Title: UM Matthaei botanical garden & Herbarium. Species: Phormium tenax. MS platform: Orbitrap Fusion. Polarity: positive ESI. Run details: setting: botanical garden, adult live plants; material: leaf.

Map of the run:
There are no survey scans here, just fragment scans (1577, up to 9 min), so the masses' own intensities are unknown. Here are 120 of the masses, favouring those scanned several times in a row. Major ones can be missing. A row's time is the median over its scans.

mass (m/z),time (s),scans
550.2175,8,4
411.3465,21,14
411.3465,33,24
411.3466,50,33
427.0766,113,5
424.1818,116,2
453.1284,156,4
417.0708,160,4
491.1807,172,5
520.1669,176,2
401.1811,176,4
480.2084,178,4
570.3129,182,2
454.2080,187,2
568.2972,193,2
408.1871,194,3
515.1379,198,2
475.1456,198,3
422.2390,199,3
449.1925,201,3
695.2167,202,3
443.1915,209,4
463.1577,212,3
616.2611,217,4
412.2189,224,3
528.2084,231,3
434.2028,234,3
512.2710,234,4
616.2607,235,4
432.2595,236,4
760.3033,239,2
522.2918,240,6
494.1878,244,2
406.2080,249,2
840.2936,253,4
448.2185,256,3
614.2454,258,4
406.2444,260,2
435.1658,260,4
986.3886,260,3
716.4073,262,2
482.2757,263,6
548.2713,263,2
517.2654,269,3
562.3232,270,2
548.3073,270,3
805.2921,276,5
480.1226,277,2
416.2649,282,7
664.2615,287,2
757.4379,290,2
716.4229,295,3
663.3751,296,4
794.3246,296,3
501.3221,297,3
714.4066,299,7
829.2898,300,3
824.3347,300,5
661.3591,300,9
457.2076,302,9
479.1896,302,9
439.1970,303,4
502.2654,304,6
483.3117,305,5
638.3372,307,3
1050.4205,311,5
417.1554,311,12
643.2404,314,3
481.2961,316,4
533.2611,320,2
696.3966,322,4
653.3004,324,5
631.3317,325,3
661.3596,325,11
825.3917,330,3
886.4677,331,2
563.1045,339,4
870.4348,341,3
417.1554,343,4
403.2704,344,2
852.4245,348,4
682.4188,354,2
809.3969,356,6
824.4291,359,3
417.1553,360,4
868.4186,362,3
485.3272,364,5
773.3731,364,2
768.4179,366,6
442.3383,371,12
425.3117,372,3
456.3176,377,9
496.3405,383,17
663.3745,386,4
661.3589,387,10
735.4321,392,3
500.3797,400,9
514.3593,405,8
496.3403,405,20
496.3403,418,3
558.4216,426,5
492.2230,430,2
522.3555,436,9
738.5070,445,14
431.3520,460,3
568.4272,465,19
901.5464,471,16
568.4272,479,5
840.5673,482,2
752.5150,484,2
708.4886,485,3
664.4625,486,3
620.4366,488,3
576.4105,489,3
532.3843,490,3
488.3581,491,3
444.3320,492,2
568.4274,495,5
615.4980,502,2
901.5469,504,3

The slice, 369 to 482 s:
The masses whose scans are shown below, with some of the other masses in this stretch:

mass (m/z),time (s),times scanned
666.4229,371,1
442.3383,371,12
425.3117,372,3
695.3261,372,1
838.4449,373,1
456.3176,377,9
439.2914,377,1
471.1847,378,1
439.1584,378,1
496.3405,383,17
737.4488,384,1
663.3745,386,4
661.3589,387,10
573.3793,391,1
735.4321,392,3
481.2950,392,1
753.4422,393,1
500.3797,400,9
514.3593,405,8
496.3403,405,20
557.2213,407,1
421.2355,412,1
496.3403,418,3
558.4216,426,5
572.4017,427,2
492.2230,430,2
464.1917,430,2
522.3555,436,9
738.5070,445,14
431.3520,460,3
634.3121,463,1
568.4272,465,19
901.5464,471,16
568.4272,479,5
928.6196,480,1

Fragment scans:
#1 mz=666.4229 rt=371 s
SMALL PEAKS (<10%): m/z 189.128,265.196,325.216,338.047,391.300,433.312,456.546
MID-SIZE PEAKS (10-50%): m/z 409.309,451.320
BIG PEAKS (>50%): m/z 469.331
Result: C36H60NO10+; most likely C36H56O10 as [M+NH4]+. No structure assigned. Estimated probability 0.75.
Peaks:
  189.128 C13H17O+
  265.196 C20H25+
  325.216 C22H29O2+
  409.309 C28H41O2+
  469.331 C30H45O4+ (C6H15NO6 lost)

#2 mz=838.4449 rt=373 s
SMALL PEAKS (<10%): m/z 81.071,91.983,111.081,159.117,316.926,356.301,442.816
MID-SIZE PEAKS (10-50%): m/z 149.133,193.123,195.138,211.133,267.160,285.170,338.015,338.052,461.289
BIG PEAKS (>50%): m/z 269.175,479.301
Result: Best ion formula, uncertain: C39H68NO18+. Estimated probability 0.68.
Peaks:
  81.071 C6H9+
  111.081 C7H11O+
  149.133 C11H17+
  159.117 C12H15+
  193.123 C12H17O2+
  195.138 C12H19O2+
  211.133 C12H19O3+
  267.160 C15H23O4+
  269.175 C15H25O4+
  285.170 C15H25O5+
  338.015 C13H8NO10+
  338.052 C14H12NO9+
  461.289 C27H41O6+
  479.301 C27H43O7+

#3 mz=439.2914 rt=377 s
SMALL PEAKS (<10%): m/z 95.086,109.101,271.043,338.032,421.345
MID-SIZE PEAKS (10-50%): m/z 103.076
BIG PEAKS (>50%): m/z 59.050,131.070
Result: C21H43O9+; most likely C21H42O9 as [M+H]+. No structure assigned. Estimated probability 0.96. Likely class: Organooxygen compounds.
Structure candidates for C21H42O9 [M+H]+, most likely first:
  CC(O)COC(C)COC(C)COC(C)COC(C)COC(C)COC(C)C(=O)O (in silico) 17%
  CC(O)COC(C)COC(C)COC(C)COC(C)COC(C)COCCC(=O)O 8%
  something else 75%
Peaks:
  59.050 C3H7O+
  95.086 C7H11+
  103.076 C5H11O2+
  109.101 C8H13+
  131.070 C6H11O3+

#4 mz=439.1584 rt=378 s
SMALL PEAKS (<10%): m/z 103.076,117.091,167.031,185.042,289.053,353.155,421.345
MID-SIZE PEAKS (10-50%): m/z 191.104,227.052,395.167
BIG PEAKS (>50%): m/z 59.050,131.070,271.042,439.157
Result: C19H28NaO10+; most likely C19H28O10 as [M+Na]+. No structure assigned. Estimated probability 0.96.
Peaks:
  59.050 C3H7O+
  103.076 C5H11O2+
  117.091 C6H13O2+
  131.070 C6H11O3+
  167.031 C6H8NaO4+
  185.042 C6H10NaO5+
  191.104 C10H16NaO2+
  227.052 C8H12NaO6+
  271.042 C9H12NaO8+ (C10H16O2 lost)
  289.053 C9H14NaO9+ (C10H14O lost)
  395.167 C18H28NaO8+ (CO2 lost)
  439.157 C19H28NaO10+ (precursor)

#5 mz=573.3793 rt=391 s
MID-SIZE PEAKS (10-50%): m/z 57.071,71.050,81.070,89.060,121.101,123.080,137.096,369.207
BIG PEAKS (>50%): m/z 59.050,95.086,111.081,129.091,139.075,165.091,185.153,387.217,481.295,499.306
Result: Best ion formula, uncertain: C34H53O7+. Estimated probability 0.84.
Peaks:
  57.071 C4H9+
  59.050 C3H7O+
  71.050 C4H7O+
  81.070 C6H9+
  95.086 C7H11+
  111.081 C7H11O+
  121.101 C9H13+
  123.080 C8H11O+
  129.091 C7H13O2+
  137.096 C9H13O+
  139.075 C8H11O2+
  165.091 C10H13O2+
  185.153 C11H21O2+
  369.207 C23H29O4+
  387.217 C23H31O5+ (C11H22O2 lost)
  499.306 C30H43O6+ (C4H10O lost)

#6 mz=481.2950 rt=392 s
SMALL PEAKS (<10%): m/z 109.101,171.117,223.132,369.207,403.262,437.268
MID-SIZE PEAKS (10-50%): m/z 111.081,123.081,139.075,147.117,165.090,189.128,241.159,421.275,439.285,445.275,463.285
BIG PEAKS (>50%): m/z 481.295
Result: The ion is C30H41O5+. Estimated probability 1.00. Likely class: Steroids and steroid derivatives.
Peaks:
  109.101 C8H13+
  111.081 C7H11O+
  123.081 C8H11O+
  139.075 C8H11O2+
  147.117 C11H15+
  165.090 C10H13O2+
  171.117 C13H15+
  189.128 C13H17O+
  223.132 C13H19O3+
  241.159 C17H21O+
  369.207 C23H29O4+ (C7H12O lost)
  403.262 C28H35O2+ (C2H6O3 lost)
  421.275 C28H37O3+ (C2H4O2 lost)
  437.268 C28H37O4+ (C2H4O lost)
  439.285 C28H39O4+ (C2H2O lost)
  445.275 C30H37O3+ (2 H2O lost)
  463.285 C30H39O4+ (H2O lost)
  481.295 C30H41O5+ (precursor)

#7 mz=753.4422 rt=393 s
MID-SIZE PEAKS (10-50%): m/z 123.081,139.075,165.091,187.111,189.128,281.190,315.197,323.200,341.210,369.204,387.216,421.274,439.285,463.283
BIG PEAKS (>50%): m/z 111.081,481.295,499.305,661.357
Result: C40H65O13+; most likely C40H64O13 as [M+H]+. No structure assigned. Estimated probability 0.80. Likely class: Steroids and steroid derivatives.
Peaks:
  111.081 C7H11O+
  123.081 C8H11O+
  139.075 C8H11O2+
  165.091 C10H13O2+
  187.111 C13H15O+
  189.128 C13H17O+
  281.190 C20H25O+
  315.197 C20H27O3+
  323.200 C22H27O2+
  341.210 C22H29O3+
  387.216 C23H31O5+
  439.285 C28H39O4+
  499.305 C30H43O6+

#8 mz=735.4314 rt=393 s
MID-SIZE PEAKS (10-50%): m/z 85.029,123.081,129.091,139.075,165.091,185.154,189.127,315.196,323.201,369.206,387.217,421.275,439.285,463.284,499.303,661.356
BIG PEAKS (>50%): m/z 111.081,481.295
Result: Elutes with scan 7, and the two masses fit one molecule, C40H64O13, as [M+H]+ there and [M+H-H2O]+ here. That would make the ion C40H63O12+.
Peaks:
  85.029 C4H5O2+
  111.081 C7H11O+
  123.081 C8H11O+
  129.091 C7H13O2+
  139.075 C8H11O2+
  165.091 C10H13O2+
  185.154 C11H21O2+
  189.127 C13H17O+
  315.196 C20H27O3+
  323.201 C22H27O2+
  369.206 C23H29O4+
  387.217 C23H31O5+
  421.275 C28H37O3+
  439.285 C28H39O4+
  481.295 C30H41O5+
  661.356 C36H53O11+ (C4H10O lost)

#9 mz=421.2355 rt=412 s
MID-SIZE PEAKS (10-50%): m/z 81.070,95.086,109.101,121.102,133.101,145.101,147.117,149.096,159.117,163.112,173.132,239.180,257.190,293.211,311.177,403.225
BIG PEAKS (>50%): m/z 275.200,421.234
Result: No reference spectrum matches. Formula candidates: C20H38O7P+, score 0.76; C25H34NaO4+, score 0.15. The first would be C20H37O7P as [M+H]+. Under C20H38O7P+: fragments: 403.225 C20H36O6P+, 311.177 C17H28O3P+, 293.211 C18H29O3+, 275.200 C18H27O2+, 257.190 C18H25O+, 239.180 C18H23+, 173.132 C13H17+, 163.112 C11H15O+, 159.117 C12H15+, 149.096 C10H13O+, 147.117 C11H15+, 145.101 C11H13+, 133.101 C10H13+, 121.102 C9H13+, 109.101 C8H13+, 95.086 C7H11+, 81.070 C6H9+. Neutral losses: H2O to 403.225.

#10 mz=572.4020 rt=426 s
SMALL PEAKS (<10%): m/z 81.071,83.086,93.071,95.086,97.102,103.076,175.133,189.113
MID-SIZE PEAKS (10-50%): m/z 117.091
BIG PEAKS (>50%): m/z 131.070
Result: C27H58NO11+; most likely C27H54O11 as [M+NH4]+. No structure assigned. Estimated probability 0.95.
Structure candidates for C27H54O11 [M+NH4]+, most likely first:
  CC(O)COC(C)COC(C)COC(C)COC(C)COC(C)COC(C)COC(C)COC(C)C(=O)O (in silico) 12%
  CC(O)COC(C)COC(C)COC(C)COC(C)COC(C)COC(C)COC(C)COCCC(=O)O 5%
  CC(O)COC(C)COC(C)COC(C)C(=O)OC(C)COC(C)COC(C)COC(C)COC(C)CO 5%
  something else 78%
Peaks:
  81.071 C6H9+
  83.086 C6H11+
  93.071 C7H9+
  95.086 C7H11+
  97.102 C7H13+
  103.076 C5H11O2+
  117.091 C6H13O2+
  131.070 C6H11O3+
  175.133 C9H19O3+
  189.113 C9H17O4+

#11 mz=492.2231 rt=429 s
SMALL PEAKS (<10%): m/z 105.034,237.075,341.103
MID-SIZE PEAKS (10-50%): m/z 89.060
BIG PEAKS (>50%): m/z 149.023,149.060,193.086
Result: C25H34NO9+; most likely C25H30O9 as [M+NH4]+. No structure assigned. Estimated probability 0.78.
Peaks:
  89.060 C4H9O2+
  105.034 C7H5O+
  149.023 C8H5O3+
  149.060 C9H9O2+
  193.086 C11H13O3+
  237.075 C12H13O5+

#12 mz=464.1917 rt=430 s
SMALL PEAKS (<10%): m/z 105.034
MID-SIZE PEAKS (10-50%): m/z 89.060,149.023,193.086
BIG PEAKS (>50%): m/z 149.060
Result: C23H30NO9+; most likely C23H26O9 as [M+NH4]+. No structure assigned. Estimated probability 0.99. Likely class: Benzene and substituted derivatives.
Structure candidates for C23H26O9 [M+NH4]+, most likely first:
  O=C(OCCOCCOC(=O)c1ccccc1C(=O)OCCOCCO)c1ccccc1 (in silico) 23%
  something else 77%
Peaks:
  89.060 C4H9O2+
  105.034 C7H5O+
  149.023 C8H5O3+
  149.060 C9H9O2+
  193.086 C11H13O3+

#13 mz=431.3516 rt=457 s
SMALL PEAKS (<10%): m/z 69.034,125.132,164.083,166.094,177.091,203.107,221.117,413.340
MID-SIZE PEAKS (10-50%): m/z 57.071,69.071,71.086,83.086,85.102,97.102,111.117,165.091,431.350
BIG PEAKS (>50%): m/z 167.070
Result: C28H47O3+; most likely C28H46O3 as [M+H]+. No structure assigned. Estimated probability 0.74.
Structure candidates for C28H46O3 [M+H]+, most likely first:
  CC(=CCC1=C(O)C(C)=C(C)C(=O)C1=O)CCCC(C)CCCC(C)CCCC(C)C 25%
  CC1=C(C)C2=C(CCC(C)(CCCC(C)CCCC(C)CCCC(C)C)O2)C(=O)C1=O 19%
  2-hexadecyl-2,7,8-trimethyl-3,4-dihydrochromene-5,6-dione, CCCCCCCCCCCCCCCCC1(C)CCC2=C(O1)C(C)=C(C)C(=O)C2=O 3%
  something else 53%
Peaks:
  57.071 C4H9+
  69.034 C4H5O+
  69.071 C5H9+
  71.086 C5H11+
  83.086 C6H11+
  85.102 C6H13+
  97.102 C7H13+
  111.117 C8H15+
  125.132 C9H17+
  165.091 C10H13O2+
  167.070 C9H11O3+
  177.091 C11H13O2+
  203.107 C13H15O2+
  221.117 C13H17O3+
  413.340 C28H45O2+ (H2O lost)
  431.350 C28H47O3+ (precursor)

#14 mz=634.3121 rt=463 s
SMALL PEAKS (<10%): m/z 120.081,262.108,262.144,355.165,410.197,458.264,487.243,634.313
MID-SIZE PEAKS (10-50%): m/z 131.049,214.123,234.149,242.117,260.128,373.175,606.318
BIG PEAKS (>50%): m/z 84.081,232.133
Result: Best ion formula, uncertain: C35H44N3O8+. Estimated probability 0.51.
Peaks:
  84.081 C5H10N+
  120.081 C8H10N+
  131.049 C9H7O+
  214.123 C14H16NO+
  232.133 C14H18NO2+
  234.149 C14H20NO2+
  242.117 C15H16NO2+
  260.128 C15H18NO3+
  262.108 C14H16NO4+
  262.144 C15H20NO3+
  355.165 C20H23N2O4+
  373.175 C20H25N2O5+
  410.197 C24H28NO5+
  458.264 C25H36N3O5+ (C10H8O3 lost)
  487.243 C26H35N2O7+ (C9H9NO lost)
  606.318 C34H44N3O7+ (CO lost)
  634.313 C35H44N3O8+ (precursor)

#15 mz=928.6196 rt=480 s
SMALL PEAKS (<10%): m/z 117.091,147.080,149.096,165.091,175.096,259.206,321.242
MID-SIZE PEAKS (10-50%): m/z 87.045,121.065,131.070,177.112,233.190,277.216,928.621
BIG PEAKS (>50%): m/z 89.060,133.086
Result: [M+NH4]+ of C46H86O17; a weak lead is CC(C)(C)CC(C)(C)c1ccc(OCCOCCOCCOCCOCCOCCOCCOCCOCCOCCOCCOCCOCCOCCOCCOCCO)cc1 or something close to it. Estimated probability 0.51.
Structure candidates for C46H86O17 [M+NH4]+, most likely first:
  CC(C)(C)CC(C)(C)c1ccc(OCCOCCOCCOCCOCCOCCOCCOCCOCCOCCOCCOCCOCCOCCOCCOCCO)cc1 32%
  CCCCCCCCc1ccc(OCCOCCOCCOCCOCCOCCOCCOCCOCCOCCOCCOCCOCCOCCOCCOCCO)cc1 14%
  something else 54%
Peaks:
  87.045 C4H7O2+
  89.060 C4H9O2+
  117.091 C6H13O2+
  121.065 C8H9O+
  131.070 C6H11O3+
  133.086 C6H13O3+
  147.080 C10H11O+
  149.096 C10H13O+
  165.091 C10H13O2+
  175.096 C8H15O4+
  177.112 C8H17O4+
  233.190 C16H25O+
  259.206 C18H27O+
  277.216 C18H29O2+
  321.242 C20H33O3+
  928.621 C46H90NO17+ (precursor)

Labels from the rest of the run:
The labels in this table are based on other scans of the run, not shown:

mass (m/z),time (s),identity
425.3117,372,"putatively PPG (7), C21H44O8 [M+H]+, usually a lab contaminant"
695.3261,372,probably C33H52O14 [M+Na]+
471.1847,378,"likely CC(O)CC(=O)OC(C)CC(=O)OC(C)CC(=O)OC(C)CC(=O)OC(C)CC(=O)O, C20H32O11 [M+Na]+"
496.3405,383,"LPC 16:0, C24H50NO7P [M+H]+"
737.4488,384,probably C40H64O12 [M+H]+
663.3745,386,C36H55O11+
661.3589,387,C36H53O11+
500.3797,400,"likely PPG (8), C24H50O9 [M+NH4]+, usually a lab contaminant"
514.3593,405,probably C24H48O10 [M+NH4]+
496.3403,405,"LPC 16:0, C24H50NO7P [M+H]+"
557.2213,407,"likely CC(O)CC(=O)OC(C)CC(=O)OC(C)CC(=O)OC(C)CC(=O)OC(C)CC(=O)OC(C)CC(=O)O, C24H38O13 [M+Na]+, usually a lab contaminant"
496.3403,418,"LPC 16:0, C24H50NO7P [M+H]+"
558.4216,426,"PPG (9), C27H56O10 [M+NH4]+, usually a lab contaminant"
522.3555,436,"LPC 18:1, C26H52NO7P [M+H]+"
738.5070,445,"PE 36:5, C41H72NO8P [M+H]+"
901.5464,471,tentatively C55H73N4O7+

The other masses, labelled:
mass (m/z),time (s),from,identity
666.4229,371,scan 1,probably C36H56O10 [M+NH4]+
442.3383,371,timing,"probably [M+NH4]+ of the molecule that gives 425.3117 (putatively PPG (7)), usually a lab contaminant"
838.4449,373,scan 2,tentatively C39H68NO18+
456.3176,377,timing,probably [M+NH4]+ of the molecule that gives 439.2914 (C21H42O9)
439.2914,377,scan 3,probably C21H42O9 [M+H]+
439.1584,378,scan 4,probably C19H28O10 [M+Na]+
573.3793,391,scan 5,tentatively C34H53O7+
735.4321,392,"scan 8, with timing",probably [M+H-H2O]+ of the molecule that gives 753.4422 (C40H64O13)
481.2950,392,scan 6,C30H41O5+
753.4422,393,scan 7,probably C40H64O13 [M+H]+
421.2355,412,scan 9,not assigned
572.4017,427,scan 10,probably C27H54O11 [M+NH4]+
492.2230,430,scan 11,probably C25H30O9 [M+NH4]+
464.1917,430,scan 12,probably C23H26O9 [M+NH4]+
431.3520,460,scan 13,probably C28H46O3 [M+H]+
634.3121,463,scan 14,tentatively C35H44N3O8+
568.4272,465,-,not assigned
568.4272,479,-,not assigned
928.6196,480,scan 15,"tentatively CC(C)(C)CC(C)(C)c1ccc(OCCOCCOCCOCCOCCOCCOCCOCCOCCOCCOCCOCCOCCOCCOCCOCCO)cc1 or an isomer, C46H86O17 [M+NH4]+, usually a lab contaminant"

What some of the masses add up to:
- At 372 s, 2 masses probably come from one molecule, putatively PPG (7) (C21H44O8), usually a lab contaminant: 425.3117 [M+H]+ and 442.3383 [M+NH4]+.
- At 377 s, 2 masses probably come from one molecule, C21H42O9: 439.2914 [M+H]+ and 456.3176 [M+NH4]+.
- At 393 s, 2 masses probably come from one molecule, C40H64O13: 753.4422 [M+H]+ and 735.4321 [M+H-H2O]+.